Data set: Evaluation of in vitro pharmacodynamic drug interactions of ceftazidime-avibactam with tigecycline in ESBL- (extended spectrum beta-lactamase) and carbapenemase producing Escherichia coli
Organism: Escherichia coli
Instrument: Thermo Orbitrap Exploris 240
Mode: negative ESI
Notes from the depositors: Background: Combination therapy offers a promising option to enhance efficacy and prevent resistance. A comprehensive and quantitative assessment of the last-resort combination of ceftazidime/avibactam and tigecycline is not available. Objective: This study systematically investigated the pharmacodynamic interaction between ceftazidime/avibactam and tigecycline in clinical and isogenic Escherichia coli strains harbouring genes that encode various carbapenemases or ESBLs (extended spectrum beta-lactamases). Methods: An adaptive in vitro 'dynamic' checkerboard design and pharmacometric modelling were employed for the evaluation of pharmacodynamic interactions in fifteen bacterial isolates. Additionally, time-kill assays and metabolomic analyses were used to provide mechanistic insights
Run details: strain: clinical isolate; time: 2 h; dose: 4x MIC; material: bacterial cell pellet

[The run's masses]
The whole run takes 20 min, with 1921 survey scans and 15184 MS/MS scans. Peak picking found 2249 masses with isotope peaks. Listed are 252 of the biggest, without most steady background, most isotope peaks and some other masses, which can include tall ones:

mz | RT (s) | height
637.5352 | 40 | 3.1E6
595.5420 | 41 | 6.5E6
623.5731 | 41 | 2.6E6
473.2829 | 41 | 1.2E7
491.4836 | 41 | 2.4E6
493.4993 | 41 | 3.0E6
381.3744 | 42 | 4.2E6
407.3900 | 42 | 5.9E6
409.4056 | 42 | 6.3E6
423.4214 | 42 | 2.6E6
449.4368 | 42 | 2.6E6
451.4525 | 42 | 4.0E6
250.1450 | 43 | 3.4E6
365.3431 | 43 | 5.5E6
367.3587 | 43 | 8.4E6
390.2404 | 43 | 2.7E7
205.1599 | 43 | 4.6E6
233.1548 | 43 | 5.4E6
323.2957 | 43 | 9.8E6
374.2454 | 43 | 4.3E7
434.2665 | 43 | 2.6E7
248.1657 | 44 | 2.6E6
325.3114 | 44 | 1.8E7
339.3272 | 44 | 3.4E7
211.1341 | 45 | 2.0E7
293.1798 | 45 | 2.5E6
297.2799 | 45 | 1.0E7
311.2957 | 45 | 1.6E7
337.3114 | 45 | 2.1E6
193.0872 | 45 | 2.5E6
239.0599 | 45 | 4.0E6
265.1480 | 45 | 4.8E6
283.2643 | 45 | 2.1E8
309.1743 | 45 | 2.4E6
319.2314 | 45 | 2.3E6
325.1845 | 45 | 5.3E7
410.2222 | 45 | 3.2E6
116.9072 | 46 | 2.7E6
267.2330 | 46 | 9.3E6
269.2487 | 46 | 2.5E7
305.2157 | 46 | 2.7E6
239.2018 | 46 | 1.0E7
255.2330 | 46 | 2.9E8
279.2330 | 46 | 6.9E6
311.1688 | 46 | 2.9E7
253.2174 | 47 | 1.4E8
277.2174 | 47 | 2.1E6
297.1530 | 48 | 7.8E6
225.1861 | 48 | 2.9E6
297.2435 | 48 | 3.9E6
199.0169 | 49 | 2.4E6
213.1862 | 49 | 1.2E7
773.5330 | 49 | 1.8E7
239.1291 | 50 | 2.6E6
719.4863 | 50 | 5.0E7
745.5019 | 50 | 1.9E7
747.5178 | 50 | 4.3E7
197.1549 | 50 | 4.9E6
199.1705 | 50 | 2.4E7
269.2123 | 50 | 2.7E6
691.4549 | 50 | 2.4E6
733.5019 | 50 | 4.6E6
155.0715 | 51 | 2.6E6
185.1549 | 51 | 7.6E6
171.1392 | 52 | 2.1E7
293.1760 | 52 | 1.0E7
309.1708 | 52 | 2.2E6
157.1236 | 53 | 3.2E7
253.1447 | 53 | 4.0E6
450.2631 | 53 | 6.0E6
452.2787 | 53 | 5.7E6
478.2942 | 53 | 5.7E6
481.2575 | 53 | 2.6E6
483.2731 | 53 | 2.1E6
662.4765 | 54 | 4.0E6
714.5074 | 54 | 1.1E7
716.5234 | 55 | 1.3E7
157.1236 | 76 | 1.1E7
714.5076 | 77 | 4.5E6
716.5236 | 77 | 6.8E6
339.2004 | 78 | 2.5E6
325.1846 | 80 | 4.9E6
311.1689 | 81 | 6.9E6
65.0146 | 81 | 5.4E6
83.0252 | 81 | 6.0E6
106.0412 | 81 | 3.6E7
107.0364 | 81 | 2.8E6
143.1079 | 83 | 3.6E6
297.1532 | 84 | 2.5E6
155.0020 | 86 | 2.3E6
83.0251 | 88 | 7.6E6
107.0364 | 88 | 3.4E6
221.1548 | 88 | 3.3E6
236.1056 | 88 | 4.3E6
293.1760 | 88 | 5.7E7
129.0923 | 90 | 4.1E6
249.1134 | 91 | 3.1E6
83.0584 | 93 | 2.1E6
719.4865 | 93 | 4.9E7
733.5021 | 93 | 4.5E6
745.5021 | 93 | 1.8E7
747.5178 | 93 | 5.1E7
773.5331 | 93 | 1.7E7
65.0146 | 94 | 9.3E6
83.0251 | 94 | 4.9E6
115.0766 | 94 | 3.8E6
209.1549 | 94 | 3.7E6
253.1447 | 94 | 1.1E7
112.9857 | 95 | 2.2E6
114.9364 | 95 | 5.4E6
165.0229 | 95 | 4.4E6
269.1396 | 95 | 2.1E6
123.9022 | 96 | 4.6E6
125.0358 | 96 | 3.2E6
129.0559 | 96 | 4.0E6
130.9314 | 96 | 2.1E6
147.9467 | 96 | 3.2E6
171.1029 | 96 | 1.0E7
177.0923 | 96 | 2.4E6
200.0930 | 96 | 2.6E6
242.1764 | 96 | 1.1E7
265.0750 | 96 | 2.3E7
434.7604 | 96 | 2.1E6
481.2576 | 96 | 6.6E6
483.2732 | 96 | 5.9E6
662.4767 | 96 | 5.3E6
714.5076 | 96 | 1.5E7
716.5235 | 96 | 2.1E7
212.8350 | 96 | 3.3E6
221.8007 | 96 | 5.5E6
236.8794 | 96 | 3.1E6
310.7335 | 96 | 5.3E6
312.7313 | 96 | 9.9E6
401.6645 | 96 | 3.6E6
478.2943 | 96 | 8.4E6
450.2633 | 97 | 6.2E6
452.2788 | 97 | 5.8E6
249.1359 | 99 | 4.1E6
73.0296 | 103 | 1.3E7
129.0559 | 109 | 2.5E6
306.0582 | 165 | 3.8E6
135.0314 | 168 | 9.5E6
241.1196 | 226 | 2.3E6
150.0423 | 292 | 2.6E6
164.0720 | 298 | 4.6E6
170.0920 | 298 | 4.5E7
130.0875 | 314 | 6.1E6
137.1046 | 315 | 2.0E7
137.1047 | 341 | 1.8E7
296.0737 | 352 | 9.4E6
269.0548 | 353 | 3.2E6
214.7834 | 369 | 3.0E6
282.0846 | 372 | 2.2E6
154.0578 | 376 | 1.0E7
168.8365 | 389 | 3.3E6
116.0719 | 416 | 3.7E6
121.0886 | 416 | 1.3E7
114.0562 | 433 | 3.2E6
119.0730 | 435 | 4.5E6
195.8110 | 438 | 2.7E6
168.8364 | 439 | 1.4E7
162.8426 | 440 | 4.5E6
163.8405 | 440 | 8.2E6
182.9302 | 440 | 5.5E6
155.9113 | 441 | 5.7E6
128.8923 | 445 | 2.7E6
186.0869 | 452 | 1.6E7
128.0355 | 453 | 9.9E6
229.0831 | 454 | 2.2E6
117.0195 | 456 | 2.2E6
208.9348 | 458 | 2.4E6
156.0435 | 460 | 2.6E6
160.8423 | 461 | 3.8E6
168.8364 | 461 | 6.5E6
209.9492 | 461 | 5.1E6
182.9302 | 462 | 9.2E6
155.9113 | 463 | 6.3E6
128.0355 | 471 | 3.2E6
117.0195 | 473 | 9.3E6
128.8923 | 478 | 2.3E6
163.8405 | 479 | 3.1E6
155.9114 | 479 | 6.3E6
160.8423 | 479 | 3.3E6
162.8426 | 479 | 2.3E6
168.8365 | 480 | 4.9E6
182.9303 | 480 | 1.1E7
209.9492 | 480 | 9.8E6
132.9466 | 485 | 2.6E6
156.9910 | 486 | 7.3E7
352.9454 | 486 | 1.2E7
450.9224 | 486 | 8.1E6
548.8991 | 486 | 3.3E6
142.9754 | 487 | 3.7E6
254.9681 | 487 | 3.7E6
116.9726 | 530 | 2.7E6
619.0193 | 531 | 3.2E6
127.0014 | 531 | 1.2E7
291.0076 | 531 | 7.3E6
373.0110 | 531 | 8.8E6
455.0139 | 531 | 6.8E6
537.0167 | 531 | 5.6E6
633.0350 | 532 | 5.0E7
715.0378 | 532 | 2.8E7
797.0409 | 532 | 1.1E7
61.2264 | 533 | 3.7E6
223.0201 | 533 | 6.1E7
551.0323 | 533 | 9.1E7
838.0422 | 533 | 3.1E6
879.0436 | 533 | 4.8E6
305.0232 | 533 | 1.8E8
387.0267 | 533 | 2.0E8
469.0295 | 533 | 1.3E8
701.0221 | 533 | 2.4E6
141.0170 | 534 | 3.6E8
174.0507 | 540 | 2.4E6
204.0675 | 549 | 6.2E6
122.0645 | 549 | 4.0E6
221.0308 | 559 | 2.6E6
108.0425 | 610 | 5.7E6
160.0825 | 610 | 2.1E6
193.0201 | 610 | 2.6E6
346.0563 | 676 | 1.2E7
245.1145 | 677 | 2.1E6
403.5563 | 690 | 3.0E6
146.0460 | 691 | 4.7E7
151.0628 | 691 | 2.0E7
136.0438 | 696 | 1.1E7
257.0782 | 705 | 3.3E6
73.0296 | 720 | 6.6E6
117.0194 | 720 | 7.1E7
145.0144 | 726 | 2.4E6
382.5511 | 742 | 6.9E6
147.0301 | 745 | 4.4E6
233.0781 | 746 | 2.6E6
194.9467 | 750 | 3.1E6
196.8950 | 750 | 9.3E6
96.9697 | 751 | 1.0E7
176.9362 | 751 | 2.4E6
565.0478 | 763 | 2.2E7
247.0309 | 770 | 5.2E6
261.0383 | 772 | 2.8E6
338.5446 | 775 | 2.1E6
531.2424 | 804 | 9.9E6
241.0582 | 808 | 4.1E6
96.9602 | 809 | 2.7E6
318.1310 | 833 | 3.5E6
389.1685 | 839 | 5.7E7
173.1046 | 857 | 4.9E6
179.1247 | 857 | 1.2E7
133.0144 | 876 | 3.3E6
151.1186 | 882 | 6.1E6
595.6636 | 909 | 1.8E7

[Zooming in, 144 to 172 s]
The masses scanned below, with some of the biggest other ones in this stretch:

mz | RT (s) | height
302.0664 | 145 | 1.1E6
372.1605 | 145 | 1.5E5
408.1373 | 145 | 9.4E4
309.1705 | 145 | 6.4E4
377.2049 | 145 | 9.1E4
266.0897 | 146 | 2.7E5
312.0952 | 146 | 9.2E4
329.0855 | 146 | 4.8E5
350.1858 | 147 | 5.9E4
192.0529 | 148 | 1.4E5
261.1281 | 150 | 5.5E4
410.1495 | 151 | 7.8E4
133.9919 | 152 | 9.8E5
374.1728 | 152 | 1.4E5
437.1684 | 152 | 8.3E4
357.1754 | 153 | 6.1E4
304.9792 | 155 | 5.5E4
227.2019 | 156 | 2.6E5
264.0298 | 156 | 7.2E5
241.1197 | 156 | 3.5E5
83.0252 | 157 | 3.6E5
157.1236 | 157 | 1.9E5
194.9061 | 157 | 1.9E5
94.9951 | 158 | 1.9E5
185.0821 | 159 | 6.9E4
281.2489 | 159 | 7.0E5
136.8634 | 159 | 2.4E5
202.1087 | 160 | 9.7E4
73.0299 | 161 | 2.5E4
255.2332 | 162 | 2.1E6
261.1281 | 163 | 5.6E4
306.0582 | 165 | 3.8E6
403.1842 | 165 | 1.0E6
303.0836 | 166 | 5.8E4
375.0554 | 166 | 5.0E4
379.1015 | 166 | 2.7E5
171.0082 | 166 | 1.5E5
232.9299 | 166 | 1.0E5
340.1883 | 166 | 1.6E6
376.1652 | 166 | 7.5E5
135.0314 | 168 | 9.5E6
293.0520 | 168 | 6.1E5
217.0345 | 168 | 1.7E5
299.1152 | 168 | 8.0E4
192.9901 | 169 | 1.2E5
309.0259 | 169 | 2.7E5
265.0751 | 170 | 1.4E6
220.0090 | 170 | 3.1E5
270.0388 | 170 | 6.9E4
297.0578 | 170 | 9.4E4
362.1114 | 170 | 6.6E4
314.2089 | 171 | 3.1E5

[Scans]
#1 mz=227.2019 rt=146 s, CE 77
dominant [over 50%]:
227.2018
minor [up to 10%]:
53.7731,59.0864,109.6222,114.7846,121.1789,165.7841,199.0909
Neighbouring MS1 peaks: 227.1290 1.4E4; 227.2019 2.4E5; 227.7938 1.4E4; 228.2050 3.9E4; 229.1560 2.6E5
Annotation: The ion is C14H27O2-. A better scan would help confirm this.

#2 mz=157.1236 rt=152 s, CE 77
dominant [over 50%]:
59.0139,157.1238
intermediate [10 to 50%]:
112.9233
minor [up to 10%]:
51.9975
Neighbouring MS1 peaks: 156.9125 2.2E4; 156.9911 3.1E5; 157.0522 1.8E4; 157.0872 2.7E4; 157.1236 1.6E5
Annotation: Ion C9H17O2-, likely [M-H]- of C9H18O2; structure open. Estimated probability 0.87. The spectrum may be mixed.
Structure candidates for C9H18O2 [M-H]-, most likely first:
28% Heptyl acetate, CCCCCCCOC(C)=O
72% something else
Peaks:
59.0139 C2H3O2-
157.1238 precursor

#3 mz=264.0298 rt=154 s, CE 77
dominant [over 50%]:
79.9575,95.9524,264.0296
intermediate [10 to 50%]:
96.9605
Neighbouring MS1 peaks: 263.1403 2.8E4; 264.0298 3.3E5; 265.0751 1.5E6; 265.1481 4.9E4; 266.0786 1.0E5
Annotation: Likely Avibactam, NC(=O)C1CCC2CN1C(=O)N2OS(=O)(=O)O (C7H11N3O6S, [M-H]-). Estimated probability 0.80. Likely class: Carboxylic acids and derivatives.
Structure candidates for C7H11N3O6S [M-H]-, most likely first:
80% Avibactam, NC(=O)C1CCC2CN1C(=O)N2OS(=O)(=O)O
20% something else
Peaks:
96.9605 HO4S- hydrogen sulfate
264.0296 precursor

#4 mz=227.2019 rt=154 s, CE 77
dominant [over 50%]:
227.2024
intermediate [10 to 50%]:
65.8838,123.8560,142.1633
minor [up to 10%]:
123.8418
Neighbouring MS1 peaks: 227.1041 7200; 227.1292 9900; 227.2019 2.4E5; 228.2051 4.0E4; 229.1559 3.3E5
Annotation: The ion is C14H27O2-. Possibly formed in the source.

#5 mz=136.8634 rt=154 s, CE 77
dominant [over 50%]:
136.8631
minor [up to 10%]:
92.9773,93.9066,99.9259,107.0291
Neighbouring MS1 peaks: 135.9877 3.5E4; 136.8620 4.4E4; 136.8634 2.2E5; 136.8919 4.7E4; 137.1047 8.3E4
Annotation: Reads as inorganic or metal-containing ion. A better scan would help confirm this. Estimated probability 0.78.

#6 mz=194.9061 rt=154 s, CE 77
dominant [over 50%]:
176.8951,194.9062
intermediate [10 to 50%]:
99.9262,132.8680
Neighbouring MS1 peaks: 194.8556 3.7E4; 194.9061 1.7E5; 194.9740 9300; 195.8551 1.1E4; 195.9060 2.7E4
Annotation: Reads as inorganic or metal-containing ion. A better scan would help confirm this. Estimated probability 0.78.

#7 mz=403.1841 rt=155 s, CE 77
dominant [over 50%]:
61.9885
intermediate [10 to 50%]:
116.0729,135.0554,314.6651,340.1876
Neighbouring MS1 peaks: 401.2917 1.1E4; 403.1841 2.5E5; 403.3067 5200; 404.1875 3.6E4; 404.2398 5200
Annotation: Ranked ion formulas (unconfirmed): C16H27N4O8- 0.08. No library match.

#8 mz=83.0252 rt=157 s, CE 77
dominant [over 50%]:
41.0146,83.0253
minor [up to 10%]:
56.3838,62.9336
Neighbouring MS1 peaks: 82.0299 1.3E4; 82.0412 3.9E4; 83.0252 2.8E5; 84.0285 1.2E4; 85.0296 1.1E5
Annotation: Ion C3H3N2O-, likely [M-H]- of C3H4N2O; structure open. Estimated probability 0.98.
Structure candidates for C3H4N2O [M-H]-, most likely first:
29% N-cyanoacetamide, CC(=O)NC#N
71% something else

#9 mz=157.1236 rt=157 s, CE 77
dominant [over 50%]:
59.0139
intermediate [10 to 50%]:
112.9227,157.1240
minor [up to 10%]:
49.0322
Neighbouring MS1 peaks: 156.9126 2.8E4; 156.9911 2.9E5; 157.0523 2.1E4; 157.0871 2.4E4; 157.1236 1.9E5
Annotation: Ion C9H17O2-, likely [M-H]- of C9H18O2; structure open. Estimated probability 0.89. The spectrum may be mixed.
Structure candidates for C9H18O2 [M-H]-, most likely first:
28% Heptyl acetate, CCCCCCCOC(C)=O
72% something else
Peaks:
59.0139 C2H3O2-
157.1240 precursor

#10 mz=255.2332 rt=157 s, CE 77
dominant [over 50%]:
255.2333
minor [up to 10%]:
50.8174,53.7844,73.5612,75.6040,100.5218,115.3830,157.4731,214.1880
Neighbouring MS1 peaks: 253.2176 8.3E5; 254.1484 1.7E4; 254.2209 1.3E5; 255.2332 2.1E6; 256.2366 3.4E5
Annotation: The ion is C16H31O2-. A better scan would help confirm this.

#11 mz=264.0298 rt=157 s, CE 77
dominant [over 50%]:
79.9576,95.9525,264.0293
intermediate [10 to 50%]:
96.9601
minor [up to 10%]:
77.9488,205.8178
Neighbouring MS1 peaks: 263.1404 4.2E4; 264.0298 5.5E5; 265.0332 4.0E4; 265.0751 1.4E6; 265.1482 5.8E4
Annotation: Likely Avibactam, NC(=O)C1CCC2CN1C(=O)N2OS(=O)(=O)O (C7H11N3O6S, [M-H]-). Estimated probability 0.80.
Structure candidates for C7H11N3O6S [M-H]-, most likely first:
80% Avibactam, NC(=O)C1CCC2CN1C(=O)N2OS(=O)(=O)O
20% something else
Peaks:
96.9601 HO4S- hydrogen sulfate
264.0293 precursor

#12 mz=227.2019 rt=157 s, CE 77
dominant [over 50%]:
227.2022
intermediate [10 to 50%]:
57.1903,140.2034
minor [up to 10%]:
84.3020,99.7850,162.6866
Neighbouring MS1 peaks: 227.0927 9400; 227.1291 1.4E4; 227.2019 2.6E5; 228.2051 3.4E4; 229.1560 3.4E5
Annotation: The ion is C14H27O2-. A better scan would help confirm this.

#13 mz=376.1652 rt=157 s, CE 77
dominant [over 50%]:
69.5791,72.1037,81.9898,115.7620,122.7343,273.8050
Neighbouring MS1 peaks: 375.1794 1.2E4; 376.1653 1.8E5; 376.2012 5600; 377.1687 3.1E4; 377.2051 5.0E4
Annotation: The ion is C16H27ClN3O5-. Another ion of the same compound would help confirm this. Some main peaks are unassigned, so the spectrum may be mixed.

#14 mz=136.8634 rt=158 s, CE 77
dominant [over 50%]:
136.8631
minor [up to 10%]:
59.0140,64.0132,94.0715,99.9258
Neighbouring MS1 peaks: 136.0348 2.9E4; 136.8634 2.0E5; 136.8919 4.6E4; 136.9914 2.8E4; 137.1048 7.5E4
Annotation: Reads as inorganic or metal-containing ion. A better scan would help confirm this. Estimated probability 0.78.

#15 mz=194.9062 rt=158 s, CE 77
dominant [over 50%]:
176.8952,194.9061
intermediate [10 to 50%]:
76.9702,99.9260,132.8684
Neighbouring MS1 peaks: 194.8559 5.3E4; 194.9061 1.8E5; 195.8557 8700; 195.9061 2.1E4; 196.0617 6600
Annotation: Reads as inorganic or metal-containing ion. Estimated probability 0.80.

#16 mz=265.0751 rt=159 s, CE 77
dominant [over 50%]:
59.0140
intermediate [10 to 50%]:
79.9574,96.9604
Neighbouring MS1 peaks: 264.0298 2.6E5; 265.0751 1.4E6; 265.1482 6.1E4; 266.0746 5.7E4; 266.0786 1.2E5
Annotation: Ion C10H17O6S-, likely [M-H]- of C10H18O6S; structure open. A better scan would help confirm this. Estimated probability 0.73.
Peaks:
59.0140 C2H3O2-
96.9604 HO4S-

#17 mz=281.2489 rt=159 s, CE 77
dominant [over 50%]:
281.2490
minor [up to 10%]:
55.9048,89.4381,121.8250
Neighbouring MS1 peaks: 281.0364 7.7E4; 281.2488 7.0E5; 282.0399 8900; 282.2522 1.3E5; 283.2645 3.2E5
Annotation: The ion is C18H33O2-. A better scan would help confirm this.

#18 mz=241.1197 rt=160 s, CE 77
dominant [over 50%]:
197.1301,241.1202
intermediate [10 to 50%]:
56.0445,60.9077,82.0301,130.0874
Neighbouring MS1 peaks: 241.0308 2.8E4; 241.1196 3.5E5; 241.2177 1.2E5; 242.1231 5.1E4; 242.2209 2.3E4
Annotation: Ion C11H17N2O4-, likely [M-H]- of C11H18N2O4; structure open. Estimated probability 0.87. Likely class: Carboxylic acids and derivatives.
Structure candidates for C11H18N2O4 [M-H]-, most likely first:
48% Pyroglutamylleucine, CC(C)CC(NC(=O)C1CCC(=O)N1)C(=O)O
5% PyroglutamylIsoleucine, CCC(C)C(NC(=O)C1CCC(=O)N1)C(=O)O
47% something else
Peaks:
82.0301 C4H4NO-
130.0874 C6H12NO2-
197.1301 C10H17N2O2-
241.1202 precursor

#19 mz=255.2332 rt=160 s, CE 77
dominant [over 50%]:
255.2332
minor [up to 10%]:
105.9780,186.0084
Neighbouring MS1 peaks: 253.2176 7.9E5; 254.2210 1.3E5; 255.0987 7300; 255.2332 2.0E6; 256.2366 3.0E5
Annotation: Tentative composition C16H31O2-. A better scan would help confirm this.

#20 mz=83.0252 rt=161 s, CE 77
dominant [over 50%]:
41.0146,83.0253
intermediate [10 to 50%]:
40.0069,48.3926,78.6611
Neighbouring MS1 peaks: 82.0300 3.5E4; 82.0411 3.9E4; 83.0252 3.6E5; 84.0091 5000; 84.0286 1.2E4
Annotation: Ion C3H3N2O-, likely [M-H]- of C3H4N2O; structure open. Estimated probability 0.98.
Structure candidates for C3H4N2O [M-H]-, most likely first:
45% N-cyanoacetamide, CC(=O)NC#N
55% something else

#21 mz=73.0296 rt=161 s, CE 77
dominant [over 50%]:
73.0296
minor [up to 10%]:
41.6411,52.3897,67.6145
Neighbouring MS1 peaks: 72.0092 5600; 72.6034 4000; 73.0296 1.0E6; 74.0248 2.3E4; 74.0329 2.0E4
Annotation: The ion is C3H5O2-. A better scan would help confirm this.

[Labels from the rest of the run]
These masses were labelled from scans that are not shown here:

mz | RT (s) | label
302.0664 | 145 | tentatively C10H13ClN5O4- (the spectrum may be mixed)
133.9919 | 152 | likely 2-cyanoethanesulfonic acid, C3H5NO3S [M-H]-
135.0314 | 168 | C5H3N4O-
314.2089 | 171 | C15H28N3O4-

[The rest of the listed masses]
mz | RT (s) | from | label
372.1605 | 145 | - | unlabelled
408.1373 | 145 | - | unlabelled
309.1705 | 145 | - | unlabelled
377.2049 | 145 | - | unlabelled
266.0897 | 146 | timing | probably [M-H]- of the molecule that gives 302.0664 (tentatively C10H13N5O4)
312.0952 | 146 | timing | probably [M+HCOO]- of the molecule that gives 302.0664 (tentatively C10H13N5O4)
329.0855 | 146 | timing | probably [M+NO3]- of the molecule that gives 302.0664 (tentatively C10H13N5O4)
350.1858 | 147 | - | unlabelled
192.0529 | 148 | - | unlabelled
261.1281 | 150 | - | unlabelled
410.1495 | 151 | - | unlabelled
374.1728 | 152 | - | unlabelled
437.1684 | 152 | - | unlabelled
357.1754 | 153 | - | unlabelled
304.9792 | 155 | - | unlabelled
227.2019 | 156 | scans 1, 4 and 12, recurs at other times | probably C14H27O2- (perhaps background, or a peak's tail)
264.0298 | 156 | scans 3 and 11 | likely Avibactam, C7H11N3O6S [M-H]-
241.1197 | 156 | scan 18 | probably C11H18N2O4 [M-H]-
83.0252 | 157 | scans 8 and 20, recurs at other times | probably C3H4N2O [M-H]- (perhaps background, or a peak's tail)
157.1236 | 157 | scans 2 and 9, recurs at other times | probably C9H18O2 [M-H]- (the spectrum may be mixed) (perhaps background, or a peak's tail)
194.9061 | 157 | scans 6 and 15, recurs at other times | probably an inorganic or metal-containing ion (perhaps background, or a peak's tail)
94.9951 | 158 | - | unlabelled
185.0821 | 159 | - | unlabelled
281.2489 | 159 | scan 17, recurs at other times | probably C18H33O2- (perhaps background, or a peak's tail)
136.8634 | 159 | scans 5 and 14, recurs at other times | probably an inorganic or metal-containing ion (perhaps background, or a peak's tail)
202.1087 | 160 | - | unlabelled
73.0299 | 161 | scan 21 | probably C3H5O2-
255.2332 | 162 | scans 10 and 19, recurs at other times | probably C16H31O2- (perhaps background, or a peak's tail)
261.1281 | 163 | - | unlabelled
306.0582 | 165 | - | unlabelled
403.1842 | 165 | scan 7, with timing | probably [M+NO3]- of the molecule that gives 376.1652 (C16H27N3O5)
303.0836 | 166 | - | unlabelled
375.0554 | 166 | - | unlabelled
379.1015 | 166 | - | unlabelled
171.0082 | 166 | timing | probably [M+Cl]- of the molecule that gives 135.0314 (C5H4N4O)
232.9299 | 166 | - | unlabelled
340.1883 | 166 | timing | probably [M-H]- of the molecule that gives 376.1652 (C16H27N3O5)
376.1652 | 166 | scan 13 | probably C16H27ClN3O5- (the spectrum may be mixed), which with 340.1883 and 403.1842 fits [M+Cl]- of C16H27N3O5
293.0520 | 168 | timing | probably [2M+Na-2H]- of the molecule that gives 135.0314 (C5H4N4O)
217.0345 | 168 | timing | probably [M-H+CH3COONa]- of the molecule that gives 135.0314 (C5H4N4O)
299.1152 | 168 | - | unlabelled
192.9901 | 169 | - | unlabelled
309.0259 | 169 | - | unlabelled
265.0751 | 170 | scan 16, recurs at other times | probably C10H18O6S [M-H]- (perhaps background, or a peak's tail)
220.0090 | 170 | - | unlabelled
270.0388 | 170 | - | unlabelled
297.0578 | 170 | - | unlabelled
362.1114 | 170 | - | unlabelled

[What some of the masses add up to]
- At 145 s, 4 masses probably come from one molecule, C10H13N5O4: 302.0664 [M+Cl]-, 266.0897 [M-H]-, 312.0952 [M+HCOO]- and 329.0855 [M+NO3]-.
- At 166 s, 3 masses probably come from one molecule, C16H27N3O5: 376.1652 [M+Cl]-, 340.1883 [M-H]- and 403.1842 [M+NO3]-.
- At 168 s, 4 masses probably come from one molecule, C5H4N4O: 135.0314 [M-H]-, 171.0082 [M+Cl]-, 217.0345 [M-H+CH3COONa]- and 293.0520 [2M+Na-2H]-.